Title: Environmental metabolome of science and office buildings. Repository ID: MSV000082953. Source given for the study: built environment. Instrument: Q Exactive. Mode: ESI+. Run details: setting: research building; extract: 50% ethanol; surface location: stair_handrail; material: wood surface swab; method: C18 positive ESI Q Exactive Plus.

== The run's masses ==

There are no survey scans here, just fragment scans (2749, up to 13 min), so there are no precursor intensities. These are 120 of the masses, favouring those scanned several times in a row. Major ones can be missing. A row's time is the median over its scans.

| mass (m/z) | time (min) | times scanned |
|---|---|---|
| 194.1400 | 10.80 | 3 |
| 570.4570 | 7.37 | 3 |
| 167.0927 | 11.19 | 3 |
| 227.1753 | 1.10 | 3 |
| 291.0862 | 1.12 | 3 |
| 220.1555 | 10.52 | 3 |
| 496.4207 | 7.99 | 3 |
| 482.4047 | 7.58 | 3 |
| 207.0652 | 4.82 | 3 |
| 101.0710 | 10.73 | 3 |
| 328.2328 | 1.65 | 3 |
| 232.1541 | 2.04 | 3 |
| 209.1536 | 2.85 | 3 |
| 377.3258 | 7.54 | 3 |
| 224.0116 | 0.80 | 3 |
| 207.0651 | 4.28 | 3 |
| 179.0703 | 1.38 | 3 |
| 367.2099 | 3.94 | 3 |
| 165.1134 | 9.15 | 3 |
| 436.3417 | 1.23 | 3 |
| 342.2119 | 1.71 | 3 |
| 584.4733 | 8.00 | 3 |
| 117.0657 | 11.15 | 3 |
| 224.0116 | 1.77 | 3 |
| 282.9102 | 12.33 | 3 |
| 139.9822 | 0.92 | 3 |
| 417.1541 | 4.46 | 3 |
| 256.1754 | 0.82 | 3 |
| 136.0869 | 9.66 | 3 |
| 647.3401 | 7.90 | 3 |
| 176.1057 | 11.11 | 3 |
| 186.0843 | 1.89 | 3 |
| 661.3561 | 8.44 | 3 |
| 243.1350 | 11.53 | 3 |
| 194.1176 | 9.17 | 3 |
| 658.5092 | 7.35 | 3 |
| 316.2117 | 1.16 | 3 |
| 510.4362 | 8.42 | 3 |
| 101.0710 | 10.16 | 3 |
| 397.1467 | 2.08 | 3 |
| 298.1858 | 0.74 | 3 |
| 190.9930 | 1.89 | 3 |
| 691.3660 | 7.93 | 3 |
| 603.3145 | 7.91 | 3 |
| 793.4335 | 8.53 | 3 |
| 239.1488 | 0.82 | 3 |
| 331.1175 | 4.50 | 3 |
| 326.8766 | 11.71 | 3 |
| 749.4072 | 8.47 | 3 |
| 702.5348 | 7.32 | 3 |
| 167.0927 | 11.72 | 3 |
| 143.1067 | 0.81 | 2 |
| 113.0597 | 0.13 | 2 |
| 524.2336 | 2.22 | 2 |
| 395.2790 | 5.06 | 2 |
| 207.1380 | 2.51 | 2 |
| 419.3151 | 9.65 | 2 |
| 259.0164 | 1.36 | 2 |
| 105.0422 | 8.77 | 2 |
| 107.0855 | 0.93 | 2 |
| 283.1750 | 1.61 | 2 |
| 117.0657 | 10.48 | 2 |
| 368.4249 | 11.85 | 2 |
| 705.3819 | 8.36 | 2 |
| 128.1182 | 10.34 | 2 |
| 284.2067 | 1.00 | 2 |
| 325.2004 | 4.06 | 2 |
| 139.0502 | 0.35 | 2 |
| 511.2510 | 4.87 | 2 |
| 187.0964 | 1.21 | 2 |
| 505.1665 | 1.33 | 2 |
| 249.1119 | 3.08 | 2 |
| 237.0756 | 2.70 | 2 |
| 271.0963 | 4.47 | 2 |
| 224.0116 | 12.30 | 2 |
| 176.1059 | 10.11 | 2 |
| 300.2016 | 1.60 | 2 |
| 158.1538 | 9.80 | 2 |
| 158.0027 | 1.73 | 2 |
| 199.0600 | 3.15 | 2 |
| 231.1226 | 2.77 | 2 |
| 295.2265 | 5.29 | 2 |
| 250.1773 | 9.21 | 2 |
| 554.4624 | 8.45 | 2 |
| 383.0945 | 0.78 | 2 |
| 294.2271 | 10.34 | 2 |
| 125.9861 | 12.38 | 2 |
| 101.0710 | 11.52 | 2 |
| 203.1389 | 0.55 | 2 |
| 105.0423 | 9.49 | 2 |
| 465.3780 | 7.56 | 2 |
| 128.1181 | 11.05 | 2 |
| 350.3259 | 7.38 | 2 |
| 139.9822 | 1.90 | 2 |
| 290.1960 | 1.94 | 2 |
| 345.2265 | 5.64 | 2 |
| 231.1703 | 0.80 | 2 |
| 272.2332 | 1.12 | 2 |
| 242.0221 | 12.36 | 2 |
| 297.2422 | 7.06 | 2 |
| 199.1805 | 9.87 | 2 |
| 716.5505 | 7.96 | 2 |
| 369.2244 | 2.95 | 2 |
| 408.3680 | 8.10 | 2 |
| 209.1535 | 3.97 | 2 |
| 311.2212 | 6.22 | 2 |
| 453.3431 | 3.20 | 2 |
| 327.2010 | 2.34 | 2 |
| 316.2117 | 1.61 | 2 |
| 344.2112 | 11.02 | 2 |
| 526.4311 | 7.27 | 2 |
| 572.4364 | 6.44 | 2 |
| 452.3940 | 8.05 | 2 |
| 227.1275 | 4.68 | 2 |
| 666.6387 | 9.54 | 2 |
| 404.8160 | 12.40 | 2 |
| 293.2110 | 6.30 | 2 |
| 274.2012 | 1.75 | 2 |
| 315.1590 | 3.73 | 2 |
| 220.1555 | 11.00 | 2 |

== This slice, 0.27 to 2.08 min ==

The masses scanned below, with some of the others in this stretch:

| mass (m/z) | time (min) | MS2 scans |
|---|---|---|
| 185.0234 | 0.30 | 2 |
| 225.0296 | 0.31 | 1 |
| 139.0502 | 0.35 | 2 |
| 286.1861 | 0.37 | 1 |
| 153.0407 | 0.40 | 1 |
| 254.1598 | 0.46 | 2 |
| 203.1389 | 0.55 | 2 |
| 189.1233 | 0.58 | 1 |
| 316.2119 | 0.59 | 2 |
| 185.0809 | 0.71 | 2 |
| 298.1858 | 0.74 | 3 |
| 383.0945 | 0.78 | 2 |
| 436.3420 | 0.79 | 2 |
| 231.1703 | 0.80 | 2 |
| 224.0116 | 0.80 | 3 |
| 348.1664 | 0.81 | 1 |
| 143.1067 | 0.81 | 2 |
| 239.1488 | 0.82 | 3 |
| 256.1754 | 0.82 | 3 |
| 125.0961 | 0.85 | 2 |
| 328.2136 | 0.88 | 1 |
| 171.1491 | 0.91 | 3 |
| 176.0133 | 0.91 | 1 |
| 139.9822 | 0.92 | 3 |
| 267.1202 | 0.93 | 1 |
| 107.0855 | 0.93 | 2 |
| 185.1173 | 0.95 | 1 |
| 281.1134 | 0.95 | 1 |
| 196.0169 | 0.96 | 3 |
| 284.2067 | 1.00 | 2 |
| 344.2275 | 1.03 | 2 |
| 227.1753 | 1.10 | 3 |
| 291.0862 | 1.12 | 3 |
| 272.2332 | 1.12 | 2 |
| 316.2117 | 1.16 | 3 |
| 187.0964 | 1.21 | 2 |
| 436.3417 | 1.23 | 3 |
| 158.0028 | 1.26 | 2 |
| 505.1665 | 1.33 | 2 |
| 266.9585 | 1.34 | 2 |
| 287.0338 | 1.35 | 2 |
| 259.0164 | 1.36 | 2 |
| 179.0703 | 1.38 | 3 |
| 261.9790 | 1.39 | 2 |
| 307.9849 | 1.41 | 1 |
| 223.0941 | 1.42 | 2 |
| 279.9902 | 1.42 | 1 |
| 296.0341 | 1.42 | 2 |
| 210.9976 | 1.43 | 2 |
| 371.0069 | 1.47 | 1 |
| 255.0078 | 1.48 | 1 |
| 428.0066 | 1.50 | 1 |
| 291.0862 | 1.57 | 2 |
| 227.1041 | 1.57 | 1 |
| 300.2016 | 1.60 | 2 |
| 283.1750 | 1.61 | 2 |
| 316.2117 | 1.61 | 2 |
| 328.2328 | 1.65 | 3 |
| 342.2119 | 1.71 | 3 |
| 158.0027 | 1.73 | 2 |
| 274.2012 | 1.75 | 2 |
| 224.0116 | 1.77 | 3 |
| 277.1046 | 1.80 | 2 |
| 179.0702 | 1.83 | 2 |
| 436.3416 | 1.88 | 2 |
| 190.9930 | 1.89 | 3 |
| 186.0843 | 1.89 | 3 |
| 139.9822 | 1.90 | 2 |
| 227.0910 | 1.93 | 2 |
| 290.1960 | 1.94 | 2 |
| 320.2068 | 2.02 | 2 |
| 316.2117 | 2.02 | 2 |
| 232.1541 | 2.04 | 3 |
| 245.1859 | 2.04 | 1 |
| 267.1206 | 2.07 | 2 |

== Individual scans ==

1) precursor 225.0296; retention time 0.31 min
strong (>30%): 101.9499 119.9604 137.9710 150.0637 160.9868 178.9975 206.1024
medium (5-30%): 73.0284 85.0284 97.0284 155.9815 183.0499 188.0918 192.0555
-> By mass alone: 97.0284 C5H5O2+, 85.0284 C4H5O2+, 73.0284 C3H5O2+.

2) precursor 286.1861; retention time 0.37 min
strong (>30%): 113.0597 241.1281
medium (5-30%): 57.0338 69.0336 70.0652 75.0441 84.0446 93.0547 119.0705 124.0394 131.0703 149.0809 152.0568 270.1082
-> Precursor loses C2H7N to 241.1281. By mass alone: 93.0547 C3H9O3+, 84.0446 C4H6NO+, 75.0441 C3H7O2+, 70.0652 C4H8N+, 69.0336 C4H5O+, 57.0338 C3H5O+.

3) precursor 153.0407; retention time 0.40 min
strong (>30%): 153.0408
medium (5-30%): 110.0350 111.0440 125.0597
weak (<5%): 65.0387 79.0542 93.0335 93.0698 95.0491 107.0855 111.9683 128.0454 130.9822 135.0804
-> C5H5N4O2+; most likely C5H4N4O2 as [M+H]+. No structure assigned.

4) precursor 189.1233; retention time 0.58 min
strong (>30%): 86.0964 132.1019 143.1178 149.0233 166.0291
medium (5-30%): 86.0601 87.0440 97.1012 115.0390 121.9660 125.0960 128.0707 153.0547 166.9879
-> C8H17N2O3+; most likely C8H16N2O3 as [M+H]+. No structure assigned. Likely class: Carboxylic acids and derivatives.
Annotated peaks:
  143.1178: C7H15N2O+
  132.1019: C6H14NO2+
  128.0707: C6H10NO2+
  115.0390: C5H7O3+
  97.1012: C7H13+
  87.0440: C4H7O2+
  86.0964: C5H12N+
  86.0601: C4H8NO+
Chance of each structure for C8H16N2O3 [M+H]+:
  Gly-Ile, CCC(C)C(NC(=O)CN)C(=O)O, p=22%
  Gly-Leu, CC(C)CC(NC(=O)CN)C(=O)O, p=12%
  none of these, p=66%

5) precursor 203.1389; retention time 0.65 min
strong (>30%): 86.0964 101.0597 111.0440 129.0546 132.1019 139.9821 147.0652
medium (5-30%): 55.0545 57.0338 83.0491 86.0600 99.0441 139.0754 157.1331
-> C9H19N2O3+; most likely C9H18N2O3 as [M+H]+. No structure assigned. Likely class: Carboxylic acids and derivatives.
Annotated peaks:
  157.1331: C8H17N2O+
  139.0754: C8H11O2+
  132.1019: C6H14NO2+
  129.0546: C6H9O3+
  111.0440: C6H7O2+
  101.0597: C5H9O2+
  99.0441: C5H7O2+
  86.0964: C5H12N+
  86.0600: C4H8NO+
  83.0491: C5H7O+
  57.0338: C3H5O+
  55.0545: C4H7+

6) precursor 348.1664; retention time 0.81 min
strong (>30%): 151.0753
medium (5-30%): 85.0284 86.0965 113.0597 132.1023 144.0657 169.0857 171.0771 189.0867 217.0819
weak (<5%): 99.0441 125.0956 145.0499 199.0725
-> C15H26NO8+; most likely C15H22O8 as [M+NH4]+. No structure assigned. Likely class: Organooxygen compounds.
Annotated peaks:
  169.0857: C9H13O3+
  151.0753: C9H11O2+
  113.0597: C6H9O2+
  85.0284: C4H5O2+

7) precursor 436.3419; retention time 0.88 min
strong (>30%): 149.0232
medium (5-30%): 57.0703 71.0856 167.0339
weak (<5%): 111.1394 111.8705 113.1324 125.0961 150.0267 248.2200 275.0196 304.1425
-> C26H46NO4+; most likely C26H42O4 as [M+NH4]+. No structure assigned. Likely class: Benzene and substituted derivatives.
Annotated peaks:
  167.0339: C8H7O4+
  149.0232: C8H5O3+
  71.0856: C5H11+
  57.0703: C4H9+
Chance of each structure for C26H42O4 [M+NH4]+:
  Dinonyl phthalate, CCCCCCCCCOC(=O)c1ccccc1C(=O)OCCCCCCCCC, p=11%
  Octyl decyl phthalate, CCCCCCCCCCOC(=O)c1ccccc1C(=O)OCCCCCCCC, p=5%
  1-O-heptyl 2-O-undecyl benzene-1,2-dicarboxylate, CCCCCCCCCCCOC(=O)c1ccccc1C(=O)OCCCCCCC, p=4%
  bis(2-ethylheptyl) benzene-1,2-dicarboxylate, CCCCCC(CC)COC(=O)c1ccccc1C(=O)OCC(CC)CCCCC, p=3%
  none of these, p=77%

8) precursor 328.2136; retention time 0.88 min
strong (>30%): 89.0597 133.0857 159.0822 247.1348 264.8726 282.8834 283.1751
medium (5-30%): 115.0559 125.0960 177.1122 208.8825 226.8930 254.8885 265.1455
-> By mass alone: 133.0857 C6H13O3+, 125.0960 C8H13O+, 89.0597 C4H9O2+.

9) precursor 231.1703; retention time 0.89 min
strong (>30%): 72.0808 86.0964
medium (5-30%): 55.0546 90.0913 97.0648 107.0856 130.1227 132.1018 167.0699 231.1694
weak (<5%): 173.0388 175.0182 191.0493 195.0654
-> Formula C11H22N2O3, ion [M+H]+. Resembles ValylIsoleucine (C(C)(C)C(N)C(=O)NC(C(=O)O)C(C)CC) but not peak for peak; possibly an isomer.
Annotated peaks:
  231.1694: C11H23N2O3+ precursor
  132.1018: C6H14NO2+
  86.0964: C5H12N+
  72.0808: C4H10N+
  55.0546: C4H7+

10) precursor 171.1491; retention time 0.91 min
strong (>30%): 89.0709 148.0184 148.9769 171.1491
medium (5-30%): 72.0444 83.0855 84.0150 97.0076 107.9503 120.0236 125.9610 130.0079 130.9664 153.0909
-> Ion formula probably C9H19N2O+. This scan alone may not settle the call. Much of the strong signal is not assigned to this ion.

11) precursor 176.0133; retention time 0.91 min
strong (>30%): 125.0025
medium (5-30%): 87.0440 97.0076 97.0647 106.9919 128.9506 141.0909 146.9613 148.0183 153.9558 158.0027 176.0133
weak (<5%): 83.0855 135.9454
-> Precursor loses H2O to 158.0027.

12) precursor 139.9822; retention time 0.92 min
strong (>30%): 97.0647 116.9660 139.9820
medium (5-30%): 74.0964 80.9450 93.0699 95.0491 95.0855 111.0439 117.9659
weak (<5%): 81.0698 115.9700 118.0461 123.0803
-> No annotation.

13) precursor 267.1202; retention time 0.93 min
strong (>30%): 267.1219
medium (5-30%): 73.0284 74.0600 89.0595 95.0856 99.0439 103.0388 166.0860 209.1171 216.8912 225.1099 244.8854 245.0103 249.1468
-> Precursor loses C2H2O to 225.1099. By mass alone: 103.0388 C4H7O3+, 99.0439 C5H7O2+, 95.0856 C7H11+, 89.0595 C4H9O2+, 74.0600 C3H8NO+, 73.0284 C3H5O2+.

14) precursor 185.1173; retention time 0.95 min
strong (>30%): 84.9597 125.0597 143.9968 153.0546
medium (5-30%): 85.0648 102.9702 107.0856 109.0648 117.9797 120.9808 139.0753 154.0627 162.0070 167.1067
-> C10H17O3+; most likely C10H16O3 as [M+H]+. No structure assigned. Much of the strong signal is not assigned to this ion.

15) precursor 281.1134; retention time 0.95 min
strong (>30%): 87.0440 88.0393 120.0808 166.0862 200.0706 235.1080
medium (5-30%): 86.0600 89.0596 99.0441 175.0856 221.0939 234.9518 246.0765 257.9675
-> Formula C13H16N2O5, ion [M+H]+. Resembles Asp-Phe (NC(CC(=O)O)C(O)=NC(Cc1ccccc1)C(=O)O) but not peak for peak; possibly an isomer. Belongs to Organic acids and derivatives / Carboxylic acids and derivatives.
Annotated peaks:
  246.0765: C13H12NO4+
  235.1080: C12H15N2O3+
  200.0706: C12H10NO2+
  175.0856: C10H11N2O+
  166.0862: C9H12NO2+
  120.0808: C8H10N+
  88.0393: C3H6NO2+

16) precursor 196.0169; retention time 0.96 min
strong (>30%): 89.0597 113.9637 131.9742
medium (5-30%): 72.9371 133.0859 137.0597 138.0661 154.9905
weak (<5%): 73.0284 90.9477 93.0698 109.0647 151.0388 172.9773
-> Probably not a sample metabolite as such: iron adduct ion, FeC6H10N3O+.

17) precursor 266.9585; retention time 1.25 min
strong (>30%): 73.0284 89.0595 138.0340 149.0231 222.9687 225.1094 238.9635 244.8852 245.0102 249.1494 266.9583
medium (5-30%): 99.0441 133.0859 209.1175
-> Precursor loses CO to 238.9635, CO2 to 222.9687.

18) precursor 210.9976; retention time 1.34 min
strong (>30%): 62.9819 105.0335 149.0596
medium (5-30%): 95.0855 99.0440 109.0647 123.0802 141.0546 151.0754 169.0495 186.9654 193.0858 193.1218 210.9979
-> Unassigned.

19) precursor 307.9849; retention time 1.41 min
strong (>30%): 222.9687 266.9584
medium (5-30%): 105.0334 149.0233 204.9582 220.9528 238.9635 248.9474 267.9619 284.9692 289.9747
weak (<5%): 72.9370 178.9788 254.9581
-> Ion formula probably C8H13ClKNO5P+.
Annotated peaks:
  289.9747: C8H11ClKNO4P+
  266.9584: C6H10ClKO5P+
  248.9474: C6H8ClKO4P+
  238.9635: C5H10ClKO4P+
  222.9687: C5H10ClKO3P+
  220.9528: C5H8ClKO3P+
  105.0334: C7H5O+

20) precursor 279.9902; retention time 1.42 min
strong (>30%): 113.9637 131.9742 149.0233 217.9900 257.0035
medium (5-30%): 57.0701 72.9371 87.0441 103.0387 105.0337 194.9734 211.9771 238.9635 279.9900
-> By mass alone: 57.0701 C4H9+.

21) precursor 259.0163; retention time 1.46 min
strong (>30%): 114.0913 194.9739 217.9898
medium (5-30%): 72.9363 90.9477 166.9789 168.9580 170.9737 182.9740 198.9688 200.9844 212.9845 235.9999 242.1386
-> Reads as inorganic or metal-containing ion.

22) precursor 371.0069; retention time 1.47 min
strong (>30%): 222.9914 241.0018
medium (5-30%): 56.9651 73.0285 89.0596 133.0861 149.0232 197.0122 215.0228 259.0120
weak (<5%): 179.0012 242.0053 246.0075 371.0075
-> Reads as metal adduct ion.

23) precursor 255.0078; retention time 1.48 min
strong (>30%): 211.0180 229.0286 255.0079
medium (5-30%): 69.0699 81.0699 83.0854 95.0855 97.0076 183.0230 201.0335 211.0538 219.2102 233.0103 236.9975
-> Ion formula probably C10H11N2S3+. The call may need more than this one scan.

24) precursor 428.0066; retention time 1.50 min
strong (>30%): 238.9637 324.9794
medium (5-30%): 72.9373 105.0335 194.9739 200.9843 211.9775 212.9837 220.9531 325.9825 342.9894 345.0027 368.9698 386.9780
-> Probably not a sample metabolite as such: iron adduct ion, FeC18H14NO8+.

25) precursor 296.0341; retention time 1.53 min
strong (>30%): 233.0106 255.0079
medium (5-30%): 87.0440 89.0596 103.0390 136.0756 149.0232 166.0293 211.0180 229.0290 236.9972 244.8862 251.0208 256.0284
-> By mass alone: 103.0390 C4H7O3+, 89.0596 C4H9O2+, 87.0440 C4H7O2+.

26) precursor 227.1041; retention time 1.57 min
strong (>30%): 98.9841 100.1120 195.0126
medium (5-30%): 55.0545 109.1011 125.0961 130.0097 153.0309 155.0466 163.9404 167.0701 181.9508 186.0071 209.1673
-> By mass alone: 125.0961 C8H13O+, 109.1011 C8H13+, 100.1120 C6H14N+, 55.0545 C4H7+.

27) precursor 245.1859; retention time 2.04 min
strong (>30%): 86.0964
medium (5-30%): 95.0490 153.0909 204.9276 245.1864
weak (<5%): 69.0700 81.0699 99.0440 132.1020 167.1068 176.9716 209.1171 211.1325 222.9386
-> C12H25N2O3+; most likely C12H24N2O3 as [M+H]+. No structure assigned.
Annotated peaks:
  245.1864: C12H25N2O3+ precursor
  153.0909: C9H13O2+
  99.0440: C5H7O2+
  95.0490: C6H7O+
  86.0964: C5H12N+
  81.0699: C6H9+
  69.0700: C5H9+
Chance of each structure for C12H24N2O3 [M+H]+:
  Isoleucylisoleucine, CCC(C)C(N)C(=O)NC(C(=O)O)C(C)CC, p=6%
  Leucylleucine, CC(C)CC(N)C(=O)NC(CC(C)C)C(=O)O, p=5%
  H-Leu-Ile-OH, CCC(C)C(NC(=O)C(N)CC(C)C)C(=O)O, p=5%
  H-Ile-Leu-OH, CCC(C)C(N)C(=O)NC(CC(C)C)C(=O)O, p=4%
  none of these, p=80%

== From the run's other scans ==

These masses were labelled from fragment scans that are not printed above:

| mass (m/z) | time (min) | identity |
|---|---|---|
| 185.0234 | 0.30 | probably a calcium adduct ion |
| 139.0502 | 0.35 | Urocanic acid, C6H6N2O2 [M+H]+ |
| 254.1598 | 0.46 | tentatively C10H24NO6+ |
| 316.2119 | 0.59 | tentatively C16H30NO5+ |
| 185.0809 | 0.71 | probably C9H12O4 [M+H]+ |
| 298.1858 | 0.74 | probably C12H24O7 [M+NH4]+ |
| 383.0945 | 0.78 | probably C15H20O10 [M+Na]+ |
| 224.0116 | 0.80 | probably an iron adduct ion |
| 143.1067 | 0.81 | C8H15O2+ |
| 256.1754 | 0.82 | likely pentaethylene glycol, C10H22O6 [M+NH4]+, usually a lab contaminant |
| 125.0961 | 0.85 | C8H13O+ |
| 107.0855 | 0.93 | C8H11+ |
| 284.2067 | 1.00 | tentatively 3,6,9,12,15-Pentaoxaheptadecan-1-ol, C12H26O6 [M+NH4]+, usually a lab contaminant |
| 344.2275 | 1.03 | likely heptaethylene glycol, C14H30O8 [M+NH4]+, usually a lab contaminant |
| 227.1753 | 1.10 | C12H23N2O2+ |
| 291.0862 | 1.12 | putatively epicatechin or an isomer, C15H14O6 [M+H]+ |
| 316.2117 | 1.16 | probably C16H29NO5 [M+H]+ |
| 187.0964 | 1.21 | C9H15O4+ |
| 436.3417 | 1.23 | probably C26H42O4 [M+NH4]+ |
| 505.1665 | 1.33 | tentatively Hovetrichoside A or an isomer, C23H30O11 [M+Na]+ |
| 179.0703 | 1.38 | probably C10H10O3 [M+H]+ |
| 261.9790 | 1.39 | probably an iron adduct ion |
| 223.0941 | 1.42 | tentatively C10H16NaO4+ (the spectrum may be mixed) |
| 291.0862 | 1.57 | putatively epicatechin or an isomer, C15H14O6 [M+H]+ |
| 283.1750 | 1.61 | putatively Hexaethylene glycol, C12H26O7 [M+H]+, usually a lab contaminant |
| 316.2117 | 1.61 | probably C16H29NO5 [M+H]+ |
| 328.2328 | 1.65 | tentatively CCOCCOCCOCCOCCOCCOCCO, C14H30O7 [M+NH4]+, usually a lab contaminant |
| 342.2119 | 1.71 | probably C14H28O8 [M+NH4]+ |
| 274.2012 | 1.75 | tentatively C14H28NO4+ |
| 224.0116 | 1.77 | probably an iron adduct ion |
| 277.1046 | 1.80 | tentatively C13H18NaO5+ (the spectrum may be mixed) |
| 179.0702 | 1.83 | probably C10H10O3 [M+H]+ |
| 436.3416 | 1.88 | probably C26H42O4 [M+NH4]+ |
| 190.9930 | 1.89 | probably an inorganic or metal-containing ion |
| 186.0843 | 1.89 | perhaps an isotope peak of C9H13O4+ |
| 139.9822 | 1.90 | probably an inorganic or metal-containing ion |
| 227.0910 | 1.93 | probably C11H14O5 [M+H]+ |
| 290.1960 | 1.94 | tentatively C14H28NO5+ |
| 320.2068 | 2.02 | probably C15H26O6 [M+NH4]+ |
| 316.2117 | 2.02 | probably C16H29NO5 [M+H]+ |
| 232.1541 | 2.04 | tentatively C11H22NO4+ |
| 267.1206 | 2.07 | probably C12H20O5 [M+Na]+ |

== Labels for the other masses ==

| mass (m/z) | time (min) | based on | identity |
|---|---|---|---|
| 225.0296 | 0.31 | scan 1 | no label |
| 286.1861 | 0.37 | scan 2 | no label |
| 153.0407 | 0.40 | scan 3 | probably C5H4N4O2 [M+H]+ |
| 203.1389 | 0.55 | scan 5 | probably C9H18N2O3 [M+H]+ |
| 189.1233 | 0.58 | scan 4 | probably C8H16N2O3 [M+H]+ |
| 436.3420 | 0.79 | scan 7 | probably C26H42O4 [M+NH4]+ |
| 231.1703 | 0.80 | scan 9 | tentatively ValylIsoleucine or an isomer, C11H22N2O3 [M+H]+ |
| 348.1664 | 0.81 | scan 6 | probably C15H22O8 [M+NH4]+ |
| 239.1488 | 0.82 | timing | probably [M+H]+ of the molecule that gives 256.1754 (likely pentaethylene glycol), usually a lab contaminant |
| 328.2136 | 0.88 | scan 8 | no label |
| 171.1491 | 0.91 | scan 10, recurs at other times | tentatively C9H19N2O+ (the spectrum may be mixed) (perhaps background, or a peak's tail) |
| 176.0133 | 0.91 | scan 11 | no label |
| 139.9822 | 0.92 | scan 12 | no label |
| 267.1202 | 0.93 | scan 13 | no label |
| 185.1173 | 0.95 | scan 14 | probably C10H16O3 [M+H]+ (the spectrum may be mixed) |
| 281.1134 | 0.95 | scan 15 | tentatively Asp-Phe or an isomer, C13H16N2O5 [M+H]+ |
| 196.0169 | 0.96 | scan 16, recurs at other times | probably an iron adduct ion (perhaps background, or a peak's tail) |
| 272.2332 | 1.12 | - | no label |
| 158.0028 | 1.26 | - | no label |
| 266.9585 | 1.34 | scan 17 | no label |
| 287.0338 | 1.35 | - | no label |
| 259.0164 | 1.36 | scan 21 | probably an inorganic or metal-containing ion |
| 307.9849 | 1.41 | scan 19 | tentatively C8H13ClKNO5P+ |
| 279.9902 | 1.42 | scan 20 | no label |
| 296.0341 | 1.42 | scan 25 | no label |
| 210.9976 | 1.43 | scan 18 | no label |
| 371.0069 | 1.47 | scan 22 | probably a metal adduct ion |
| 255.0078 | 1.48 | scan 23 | tentatively C10H11N2S3+ |
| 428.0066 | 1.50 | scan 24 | probably an iron adduct ion |
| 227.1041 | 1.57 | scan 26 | no label |
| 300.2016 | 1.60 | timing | probably [M+NH4]+ of the molecule that gives 283.1750 (putatively Hexaethylene glycol), usually a lab contaminant |
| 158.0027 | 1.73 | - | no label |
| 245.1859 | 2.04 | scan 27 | probably C12H24N2O3 [M+H]+ |

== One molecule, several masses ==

- At 0.82 min, 2 masses probably come from one molecule, likely pentaethylene glycol (C10H22O6), usually a lab contaminant: 256.1754 [M+NH4]+ and 239.1488 [M+H]+.
- At 1.61 min, 2 masses probably come from one molecule, putatively Hexaethylene glycol (C12H26O7), usually a lab contaminant: 283.1750 [M+H]+ and 300.2016 [M+NH4]+.